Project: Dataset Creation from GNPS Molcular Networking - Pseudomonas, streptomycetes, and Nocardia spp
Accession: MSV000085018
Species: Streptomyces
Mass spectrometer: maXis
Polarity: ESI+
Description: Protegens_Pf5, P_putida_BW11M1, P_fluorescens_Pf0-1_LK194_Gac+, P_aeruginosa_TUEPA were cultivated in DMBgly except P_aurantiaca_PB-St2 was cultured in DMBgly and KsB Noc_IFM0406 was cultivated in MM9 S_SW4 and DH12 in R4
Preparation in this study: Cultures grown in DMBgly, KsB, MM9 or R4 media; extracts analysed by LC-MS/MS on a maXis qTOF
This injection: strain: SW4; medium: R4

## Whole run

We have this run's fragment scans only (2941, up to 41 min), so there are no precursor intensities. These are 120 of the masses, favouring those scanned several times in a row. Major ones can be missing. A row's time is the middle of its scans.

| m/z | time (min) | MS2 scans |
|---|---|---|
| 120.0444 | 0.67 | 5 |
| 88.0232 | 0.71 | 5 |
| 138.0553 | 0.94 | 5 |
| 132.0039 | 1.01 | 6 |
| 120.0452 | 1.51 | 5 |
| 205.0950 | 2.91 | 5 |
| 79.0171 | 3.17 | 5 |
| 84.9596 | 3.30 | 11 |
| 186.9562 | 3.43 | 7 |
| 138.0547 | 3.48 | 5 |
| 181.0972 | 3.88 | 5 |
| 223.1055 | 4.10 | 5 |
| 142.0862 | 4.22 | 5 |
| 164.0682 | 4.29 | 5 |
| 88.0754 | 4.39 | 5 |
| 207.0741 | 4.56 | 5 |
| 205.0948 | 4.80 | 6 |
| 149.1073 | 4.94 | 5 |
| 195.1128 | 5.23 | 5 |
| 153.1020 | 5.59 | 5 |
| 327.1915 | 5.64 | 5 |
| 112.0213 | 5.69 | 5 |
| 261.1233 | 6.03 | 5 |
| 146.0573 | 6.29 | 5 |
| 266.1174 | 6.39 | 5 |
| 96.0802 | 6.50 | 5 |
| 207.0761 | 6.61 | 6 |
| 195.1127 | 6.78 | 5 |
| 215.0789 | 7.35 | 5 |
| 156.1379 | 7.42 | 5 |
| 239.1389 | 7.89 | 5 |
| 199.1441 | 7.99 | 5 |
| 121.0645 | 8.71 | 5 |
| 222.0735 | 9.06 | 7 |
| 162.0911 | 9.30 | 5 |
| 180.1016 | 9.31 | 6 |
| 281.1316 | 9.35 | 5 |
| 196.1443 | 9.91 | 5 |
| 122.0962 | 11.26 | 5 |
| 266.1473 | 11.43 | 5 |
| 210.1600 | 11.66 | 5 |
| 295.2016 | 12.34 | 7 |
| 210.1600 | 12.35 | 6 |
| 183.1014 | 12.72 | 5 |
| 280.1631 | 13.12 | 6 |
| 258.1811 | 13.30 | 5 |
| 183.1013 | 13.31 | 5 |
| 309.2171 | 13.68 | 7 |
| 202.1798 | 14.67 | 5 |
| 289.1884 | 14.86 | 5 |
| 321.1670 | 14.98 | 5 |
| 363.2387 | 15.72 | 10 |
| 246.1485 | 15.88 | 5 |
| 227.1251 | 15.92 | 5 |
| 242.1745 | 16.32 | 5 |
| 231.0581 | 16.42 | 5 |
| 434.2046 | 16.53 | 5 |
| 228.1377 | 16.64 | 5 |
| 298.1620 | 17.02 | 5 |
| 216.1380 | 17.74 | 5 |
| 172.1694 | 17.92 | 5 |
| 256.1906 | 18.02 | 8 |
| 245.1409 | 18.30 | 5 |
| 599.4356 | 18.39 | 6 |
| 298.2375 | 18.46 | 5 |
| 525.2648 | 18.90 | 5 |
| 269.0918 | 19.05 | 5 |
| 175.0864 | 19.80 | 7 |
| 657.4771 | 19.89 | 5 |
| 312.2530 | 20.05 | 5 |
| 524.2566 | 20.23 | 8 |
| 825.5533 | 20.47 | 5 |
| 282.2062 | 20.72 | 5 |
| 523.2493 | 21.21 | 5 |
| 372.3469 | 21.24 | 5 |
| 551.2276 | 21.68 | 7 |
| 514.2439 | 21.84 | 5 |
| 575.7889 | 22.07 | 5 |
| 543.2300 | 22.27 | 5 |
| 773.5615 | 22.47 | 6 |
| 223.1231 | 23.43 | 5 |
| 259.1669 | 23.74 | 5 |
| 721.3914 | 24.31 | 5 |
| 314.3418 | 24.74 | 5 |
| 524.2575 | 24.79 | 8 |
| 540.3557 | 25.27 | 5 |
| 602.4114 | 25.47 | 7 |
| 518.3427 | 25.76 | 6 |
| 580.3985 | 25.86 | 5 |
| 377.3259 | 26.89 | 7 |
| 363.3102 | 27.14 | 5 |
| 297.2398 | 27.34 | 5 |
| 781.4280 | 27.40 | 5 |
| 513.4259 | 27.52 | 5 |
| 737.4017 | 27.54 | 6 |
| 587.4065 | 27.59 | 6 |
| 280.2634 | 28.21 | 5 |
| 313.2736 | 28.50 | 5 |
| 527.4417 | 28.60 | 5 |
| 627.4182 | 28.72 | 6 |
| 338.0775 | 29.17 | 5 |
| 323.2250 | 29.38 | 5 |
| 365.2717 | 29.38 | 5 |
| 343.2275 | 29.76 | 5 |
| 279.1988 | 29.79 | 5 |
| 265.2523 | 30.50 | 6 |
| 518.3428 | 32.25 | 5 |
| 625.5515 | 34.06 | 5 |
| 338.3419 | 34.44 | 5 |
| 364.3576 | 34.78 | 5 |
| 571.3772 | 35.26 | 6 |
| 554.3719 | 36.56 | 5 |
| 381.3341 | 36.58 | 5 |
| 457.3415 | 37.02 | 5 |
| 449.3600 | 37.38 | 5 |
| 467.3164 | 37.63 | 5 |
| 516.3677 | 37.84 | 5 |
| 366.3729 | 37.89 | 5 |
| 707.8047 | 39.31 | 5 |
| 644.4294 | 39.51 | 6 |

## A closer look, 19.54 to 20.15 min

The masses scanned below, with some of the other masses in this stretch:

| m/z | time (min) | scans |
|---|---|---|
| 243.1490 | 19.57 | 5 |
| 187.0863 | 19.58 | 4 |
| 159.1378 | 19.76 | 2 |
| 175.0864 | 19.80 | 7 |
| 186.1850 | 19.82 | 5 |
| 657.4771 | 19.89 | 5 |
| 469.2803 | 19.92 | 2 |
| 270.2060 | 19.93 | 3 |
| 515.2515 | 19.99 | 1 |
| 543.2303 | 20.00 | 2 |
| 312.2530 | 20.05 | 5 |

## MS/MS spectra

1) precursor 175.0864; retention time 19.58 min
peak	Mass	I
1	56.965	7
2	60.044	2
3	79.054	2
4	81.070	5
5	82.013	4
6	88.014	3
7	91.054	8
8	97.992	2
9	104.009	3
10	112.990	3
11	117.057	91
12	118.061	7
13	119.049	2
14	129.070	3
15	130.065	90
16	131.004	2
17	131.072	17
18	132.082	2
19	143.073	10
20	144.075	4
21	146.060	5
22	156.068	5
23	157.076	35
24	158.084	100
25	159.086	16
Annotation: C10H11N2O+; most likely C10H10N2O as [M+H]+. No structure assigned.
Chance of each structure for C10H10N2O [M+H]+:
- (NE)-N-[2-(1H-indol-3-yl)ethylidene]hydroxylamine, ON=CCc1c[nH]c2ccccc12 0.45
- something else 0.55
Peaks:
- 81.070 C6H9+
- 91.054 C7H7+
- 117.057 C8H7N+•
- 130.065 C9H8N+
- 146.060 C9H8NO+
- 157.076 C10H9N2+
- 158.084 C10H10N2+•

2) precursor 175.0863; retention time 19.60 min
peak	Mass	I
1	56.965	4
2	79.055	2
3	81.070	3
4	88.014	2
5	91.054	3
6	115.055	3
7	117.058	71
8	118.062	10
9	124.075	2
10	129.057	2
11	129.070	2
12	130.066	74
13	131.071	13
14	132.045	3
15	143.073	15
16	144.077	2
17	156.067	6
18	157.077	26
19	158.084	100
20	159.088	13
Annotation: C10H11N2O+; most likely C10H10N2O as [M+H]+. No structure assigned.
Chance of each structure for C10H10N2O [M+H]+:
- (NE)-N-[2-(1H-indol-3-yl)ethylidene]hydroxylamine, ON=CCc1c[nH]c2ccccc12 0.45
- something else 0.55
Peaks:
- 117.058 C8H7N+•
- 130.066 C9H8N+
- 157.077 C10H9N2+
- 158.084 C10H10N2+•

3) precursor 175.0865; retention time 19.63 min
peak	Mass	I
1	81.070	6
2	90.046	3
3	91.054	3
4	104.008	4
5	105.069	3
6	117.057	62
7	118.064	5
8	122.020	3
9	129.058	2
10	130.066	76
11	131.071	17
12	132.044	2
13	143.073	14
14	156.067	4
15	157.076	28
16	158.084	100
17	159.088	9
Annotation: C10H11N2O+; most likely C10H10N2O as [M+H]+. No structure assigned.
Chance of each structure for C10H10N2O [M+H]+:
- (NE)-N-[2-(1H-indol-3-yl)ethylidene]hydroxylamine, ON=CCc1c[nH]c2ccccc12 0.45
- something else 0.55
Peaks:
- 81.070 C6H9+
- 117.057 C8H7N+•
- 130.066 C9H8N+
- 157.076 C10H9N2+
- 158.084 C10H10N2+•

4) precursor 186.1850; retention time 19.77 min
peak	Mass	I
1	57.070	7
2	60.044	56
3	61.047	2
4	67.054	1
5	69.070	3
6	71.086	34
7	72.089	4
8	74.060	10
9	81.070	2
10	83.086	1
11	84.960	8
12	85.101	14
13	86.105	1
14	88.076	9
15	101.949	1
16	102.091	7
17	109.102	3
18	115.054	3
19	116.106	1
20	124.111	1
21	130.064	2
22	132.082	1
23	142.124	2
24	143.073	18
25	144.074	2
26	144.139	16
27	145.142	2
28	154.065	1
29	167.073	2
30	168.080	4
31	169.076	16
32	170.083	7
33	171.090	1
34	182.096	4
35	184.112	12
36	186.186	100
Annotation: C11H24NO+; most likely C11H23NO as [M+H]+. No structure assigned.
Peaks:
- 57.070 C4H9+
- 60.044 C2H6NO+
- 69.070 C5H9+
- 71.086 C5H11+
- 74.060 C3H8NO+
- 85.101 C6H13+
- 88.076 C4H10NO+
- 102.091 C5H12NO+
- 109.102 C8H13+
- 142.124 C8H16NO+
- 144.139 C8H18NO+
- 186.186 C11H24NO+ precursor

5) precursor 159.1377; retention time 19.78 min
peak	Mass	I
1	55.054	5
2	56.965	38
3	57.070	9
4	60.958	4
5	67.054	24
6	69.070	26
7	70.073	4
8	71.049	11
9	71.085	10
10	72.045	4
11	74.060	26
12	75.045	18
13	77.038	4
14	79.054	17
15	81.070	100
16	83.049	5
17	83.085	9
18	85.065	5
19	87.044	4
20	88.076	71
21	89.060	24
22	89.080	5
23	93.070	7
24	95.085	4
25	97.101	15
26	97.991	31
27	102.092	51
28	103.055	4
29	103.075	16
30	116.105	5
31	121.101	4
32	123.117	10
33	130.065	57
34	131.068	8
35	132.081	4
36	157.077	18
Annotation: C9H19O2+; most likely C9H18O2 as [M+H]+. No structure assigned.

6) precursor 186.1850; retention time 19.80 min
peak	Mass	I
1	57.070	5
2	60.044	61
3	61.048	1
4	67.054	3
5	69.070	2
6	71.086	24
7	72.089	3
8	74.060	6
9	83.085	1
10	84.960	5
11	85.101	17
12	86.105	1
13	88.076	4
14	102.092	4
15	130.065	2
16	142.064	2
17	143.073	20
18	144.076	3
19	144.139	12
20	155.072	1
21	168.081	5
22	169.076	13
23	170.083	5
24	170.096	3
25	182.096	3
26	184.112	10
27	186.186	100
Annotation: C11H24NO+; most likely C11H23NO as [M+H]+. No structure assigned.
Peaks:
- 57.070 C4H9+
- 60.044 C2H6NO+
- 67.054 C5H7+
- 71.086 C5H11+
- 74.060 C3H8NO+
- 85.101 C6H13+
- 88.076 C4H10NO+
- 102.092 C5H12NO+
- 144.139 C8H18NO+
- 186.186 C11H24NO+ precursor

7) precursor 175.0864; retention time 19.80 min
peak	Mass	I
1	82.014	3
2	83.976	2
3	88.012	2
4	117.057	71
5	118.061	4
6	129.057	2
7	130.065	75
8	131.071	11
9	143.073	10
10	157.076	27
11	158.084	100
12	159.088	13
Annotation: C10H11N2O+; most likely C10H10N2O as [M+H]+. No structure assigned.
Chance of each structure for C10H10N2O [M+H]+:
- (NE)-N-[2-(1H-indol-3-yl)ethylidene]hydroxylamine, ON=CCc1c[nH]c2ccccc12 0.45
- something else 0.55
Peaks:
- 117.057 C8H7N+•
- 130.065 C9H8N+
- 157.076 C10H9N2+
- 158.084 C10H10N2+•

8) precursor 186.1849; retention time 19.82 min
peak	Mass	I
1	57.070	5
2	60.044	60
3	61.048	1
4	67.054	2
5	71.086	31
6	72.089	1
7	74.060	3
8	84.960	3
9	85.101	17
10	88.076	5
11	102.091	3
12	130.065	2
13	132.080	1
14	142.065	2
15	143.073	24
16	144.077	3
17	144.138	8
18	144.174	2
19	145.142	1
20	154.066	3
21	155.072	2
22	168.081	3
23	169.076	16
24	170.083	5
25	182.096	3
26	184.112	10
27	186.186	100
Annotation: C11H24NO+; most likely C11H23NO as [M+H]+. No structure assigned.
Peaks:
- 57.070 C4H9+
- 60.044 C2H6NO+
- 71.086 C5H11+
- 74.060 C3H8NO+
- 85.101 C6H13+
- 88.076 C4H10NO+
- 102.091 C5H12NO+
- 144.138 C8H18NO+
- 186.186 C11H24NO+ precursor

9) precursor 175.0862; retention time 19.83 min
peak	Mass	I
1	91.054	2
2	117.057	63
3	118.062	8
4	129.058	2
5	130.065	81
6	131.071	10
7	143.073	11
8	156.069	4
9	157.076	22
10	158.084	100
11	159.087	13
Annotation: C10H11N2O+; most likely C10H10N2O as [M+H]+. No structure assigned.
Chance of each structure for C10H10N2O [M+H]+:
- (NE)-N-[2-(1H-indol-3-yl)ethylidene]hydroxylamine, ON=CCc1c[nH]c2ccccc12 0.45
- something else 0.55
Peaks:
- 117.057 C8H7N+•
- 130.065 C9H8N+
- 157.076 C10H9N2+
- 158.084 C10H10N2+•

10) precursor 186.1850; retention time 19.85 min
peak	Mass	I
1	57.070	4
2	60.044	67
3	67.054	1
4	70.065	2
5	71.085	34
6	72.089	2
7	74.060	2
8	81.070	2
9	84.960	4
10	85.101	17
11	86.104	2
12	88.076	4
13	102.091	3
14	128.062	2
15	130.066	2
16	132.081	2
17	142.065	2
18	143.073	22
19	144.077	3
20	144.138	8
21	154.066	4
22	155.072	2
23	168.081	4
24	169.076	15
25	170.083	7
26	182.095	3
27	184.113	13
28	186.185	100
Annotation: C11H24NO+; most likely C11H23NO as [M+H]+. No structure assigned.
Peaks:
- 57.070 C4H9+
- 60.044 C2H6NO+
- 71.085 C5H11+
- 85.101 C6H13+
- 88.076 C4H10NO+
- 102.091 C5H12NO+
- 144.138 C8H18NO+
- 186.185 C11H24NO+ precursor

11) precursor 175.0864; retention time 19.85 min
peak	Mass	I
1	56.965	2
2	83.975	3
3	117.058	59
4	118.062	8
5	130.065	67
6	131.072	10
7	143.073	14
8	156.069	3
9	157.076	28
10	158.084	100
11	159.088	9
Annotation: C10H11N2O+; most likely C10H10N2O as [M+H]+. No structure assigned.
Chance of each structure for C10H10N2O [M+H]+:
- (NE)-N-[2-(1H-indol-3-yl)ethylidene]hydroxylamine, ON=CCc1c[nH]c2ccccc12 0.45
- something else 0.55
Peaks:
- 117.058 C8H7N+•
- 130.065 C9H8N+
- 157.076 C10H9N2+
- 158.084 C10H10N2+•

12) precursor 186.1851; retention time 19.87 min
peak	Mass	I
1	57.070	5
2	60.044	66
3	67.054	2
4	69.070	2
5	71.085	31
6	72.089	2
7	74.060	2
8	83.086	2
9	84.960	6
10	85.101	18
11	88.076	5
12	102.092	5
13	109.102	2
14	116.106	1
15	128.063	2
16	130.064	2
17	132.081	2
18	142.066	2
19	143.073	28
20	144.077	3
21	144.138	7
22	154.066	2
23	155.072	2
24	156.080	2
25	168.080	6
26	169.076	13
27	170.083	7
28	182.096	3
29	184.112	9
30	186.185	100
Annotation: C11H24NO+; most likely C11H23NO as [M+H]+. No structure assigned.
Peaks:
- 57.070 C4H9+
- 60.044 C2H6NO+
- 71.085 C5H11+
- 85.101 C6H13+
- 88.076 C4H10NO+
- 102.092 C5H12NO+
- 144.138 C8H18NO+
- 186.185 C11H24NO+ precursor

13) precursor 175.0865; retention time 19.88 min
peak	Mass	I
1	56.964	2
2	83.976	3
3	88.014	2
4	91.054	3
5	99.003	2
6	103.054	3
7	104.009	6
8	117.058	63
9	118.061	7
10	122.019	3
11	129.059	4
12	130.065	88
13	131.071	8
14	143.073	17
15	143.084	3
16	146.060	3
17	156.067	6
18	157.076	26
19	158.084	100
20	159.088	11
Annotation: C10H11N2O+; most likely C10H10N2O as [M+H]+. No structure assigned.
Chance of each structure for C10H10N2O [M+H]+:
- (NE)-N-[2-(1H-indol-3-yl)ethylidene]hydroxylamine, ON=CCc1c[nH]c2ccccc12 0.45
- something else 0.55
Peaks:
- 117.058 C8H7N+•
- 130.065 C9H8N+
- 157.076 C10H9N2+
- 158.084 C10H10N2+•

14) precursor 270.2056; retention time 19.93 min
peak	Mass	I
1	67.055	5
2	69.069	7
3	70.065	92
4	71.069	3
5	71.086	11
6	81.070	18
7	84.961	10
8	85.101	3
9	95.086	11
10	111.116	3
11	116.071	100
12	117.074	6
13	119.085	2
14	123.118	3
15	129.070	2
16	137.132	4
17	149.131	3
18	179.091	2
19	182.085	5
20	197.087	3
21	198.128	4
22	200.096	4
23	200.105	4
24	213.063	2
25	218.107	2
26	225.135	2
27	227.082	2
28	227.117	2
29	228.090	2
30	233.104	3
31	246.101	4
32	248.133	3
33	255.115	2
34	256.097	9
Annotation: C15H28NO3+; most likely C15H27NO3 as [M+H]+. No structure assigned. Likely class: Carboxylic acids and derivatives.
Peaks:
- 67.055 C5H7+
- 69.069 C5H9+
- 70.065 C4H8N+
- 71.086 C5H11+
- 81.070 C6H9+
- 95.086 C7H11+
- 116.071 C5H10NO2+
- 137.132 C10H17+

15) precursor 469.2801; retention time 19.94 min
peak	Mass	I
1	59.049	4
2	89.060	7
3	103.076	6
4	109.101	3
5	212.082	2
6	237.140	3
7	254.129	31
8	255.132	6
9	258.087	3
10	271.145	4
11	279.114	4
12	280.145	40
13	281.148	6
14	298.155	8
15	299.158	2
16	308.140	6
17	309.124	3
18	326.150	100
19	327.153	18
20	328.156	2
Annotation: Ion formula probably C26H37N4O4+.
Peaks:
- 59.049 C3H7O+
- 103.076 C5H11O2+
- 254.129 C15H16N3O+
- 280.145 C17H18N3O+
- 298.155 C17H20N3O2+
- 308.140 C18H18N3O2+
- 326.150 C18H20N3O3+

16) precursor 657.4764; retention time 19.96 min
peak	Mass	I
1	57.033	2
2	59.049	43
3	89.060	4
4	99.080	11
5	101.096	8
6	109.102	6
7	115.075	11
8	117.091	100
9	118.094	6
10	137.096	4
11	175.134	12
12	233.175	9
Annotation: [M+H]+ of C33H68O12, probably PPG (11), CC(O)COC(C)COC(C)COC(C)COC(C)COC(C)COC(C)COC(C)COC(C)COC(C)COC(C)CO. Likely class: Organooxygen compounds.
Chance of each structure for C33H68O12 [M+H]+:
- PPG (11), CC(O)COC(C)COC(C)COC(C)COC(C)COC(C)COC(C)COC(C)COC(C)COC(C)COC(C)CO 0.87
- something else 0.13
Peaks:
- 59.049 C3H7O+
- 89.060 C4H9O2+
- 99.080 C6H11O+
- 101.096 C6H13O+
- 109.102 C8H13+
- 115.075 C6H11O2+
- 117.091 C6H13O2+
- 175.134 C9H19O3+
- 233.175 C12H25O4+

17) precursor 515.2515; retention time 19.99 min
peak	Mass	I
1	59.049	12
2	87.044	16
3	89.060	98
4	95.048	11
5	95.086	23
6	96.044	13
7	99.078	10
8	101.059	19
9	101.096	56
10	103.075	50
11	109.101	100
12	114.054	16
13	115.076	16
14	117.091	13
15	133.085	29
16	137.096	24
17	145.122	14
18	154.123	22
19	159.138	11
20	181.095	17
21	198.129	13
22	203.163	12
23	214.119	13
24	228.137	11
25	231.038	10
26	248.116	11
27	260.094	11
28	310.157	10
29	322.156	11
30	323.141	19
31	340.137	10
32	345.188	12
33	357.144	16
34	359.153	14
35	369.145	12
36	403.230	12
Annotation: Small ions: 159.138 C9H19O2+, 154.123 C9H16NO+, 145.122 C8H17O2+, 117.091 C6H13O2+, 109.101 C8H13+, 103.075 C5H11O2+, 101.096 C6H13O+, 101.059 C5H9O2+, 96.044 C5H6NO+, 95.086 C7H11+, 89.060 C4H9O2+, 87.044 C4H7O2+, 59.049 C3H7O+. Possible markers: 89.060 (polyethylene glycol unit).

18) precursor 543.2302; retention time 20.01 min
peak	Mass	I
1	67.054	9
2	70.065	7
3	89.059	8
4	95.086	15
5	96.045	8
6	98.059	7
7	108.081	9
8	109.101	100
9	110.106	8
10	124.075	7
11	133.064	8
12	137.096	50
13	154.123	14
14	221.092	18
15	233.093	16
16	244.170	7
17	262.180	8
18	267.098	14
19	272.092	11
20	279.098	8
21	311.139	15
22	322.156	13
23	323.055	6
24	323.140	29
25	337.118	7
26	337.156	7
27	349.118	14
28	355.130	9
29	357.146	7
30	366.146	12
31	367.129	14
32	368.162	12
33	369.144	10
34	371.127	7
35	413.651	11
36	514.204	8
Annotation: Small ions: 154.123 C9H16NO+, 137.096 C9H13O+, 109.101 C8H13+, 108.081 C7H10N+, 96.045 C5H6NO+, 95.086 C7H11+, 89.059 C4H9O2+, 70.065 C4H8N+, 67.054 C5H7+.

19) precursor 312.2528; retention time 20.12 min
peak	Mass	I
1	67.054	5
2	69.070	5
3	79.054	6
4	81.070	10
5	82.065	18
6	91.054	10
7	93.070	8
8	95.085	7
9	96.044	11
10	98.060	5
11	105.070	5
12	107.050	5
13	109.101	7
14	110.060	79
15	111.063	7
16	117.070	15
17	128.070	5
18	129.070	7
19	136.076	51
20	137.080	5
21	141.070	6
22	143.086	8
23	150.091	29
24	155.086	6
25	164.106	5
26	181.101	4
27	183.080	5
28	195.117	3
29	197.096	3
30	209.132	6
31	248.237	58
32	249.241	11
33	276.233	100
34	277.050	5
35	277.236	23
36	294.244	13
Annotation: C18H34NO3+; most likely C18H33NO3 as [M+H]+. No structure assigned.
Peaks:
- 67.054 C5H7+
- 69.070 C5H9+
- 79.054 C6H7+
- 81.070 C6H9+
- 82.065 C5H8N+
- 91.054 C7H7+
- 93.070 C7H9+
- 95.085 C7H11+
- 96.044 C5H6NO+
- 98.060 C5H8NO+
- 105.070 C8H9+
- 107.050 C7H7O+
- 109.101 C8H13+
- 110.060 C6H8NO+
- 117.070 C9H9+
- 128.070 C6H10NO2+
- 129.070 C10H9+
- 136.076 C8H10NO+
- 141.070 C11H9+
- 143.086 C11H11+
- 150.091 C9H12NO+
- 155.086 C12H11+
- 248.237 C17H30N+
- 276.233 C18H30NO+
- 294.244 C18H32NO2+

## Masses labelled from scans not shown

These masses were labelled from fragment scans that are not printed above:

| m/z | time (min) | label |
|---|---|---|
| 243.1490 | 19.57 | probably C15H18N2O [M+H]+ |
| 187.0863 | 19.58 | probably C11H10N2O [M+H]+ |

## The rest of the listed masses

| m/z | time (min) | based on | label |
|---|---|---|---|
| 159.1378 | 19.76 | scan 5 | probably C9H18O2 [M+H]+ |
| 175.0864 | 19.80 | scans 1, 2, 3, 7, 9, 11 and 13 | probably C10H10N2O [M+H]+ |
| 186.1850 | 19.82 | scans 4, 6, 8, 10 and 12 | probably C11H23NO [M+H]+ |
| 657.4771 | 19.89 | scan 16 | likely PPG (11), C33H68O12 [M+H]+, usually a lab contaminant |
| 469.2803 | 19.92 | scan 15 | tentatively C26H37N4O4+ |
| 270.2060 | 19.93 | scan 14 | probably C15H27NO3 [M+H]+ |
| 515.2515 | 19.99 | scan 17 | not assigned |
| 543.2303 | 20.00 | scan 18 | not assigned |
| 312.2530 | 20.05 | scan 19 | probably C18H33NO3 [M+H]+ |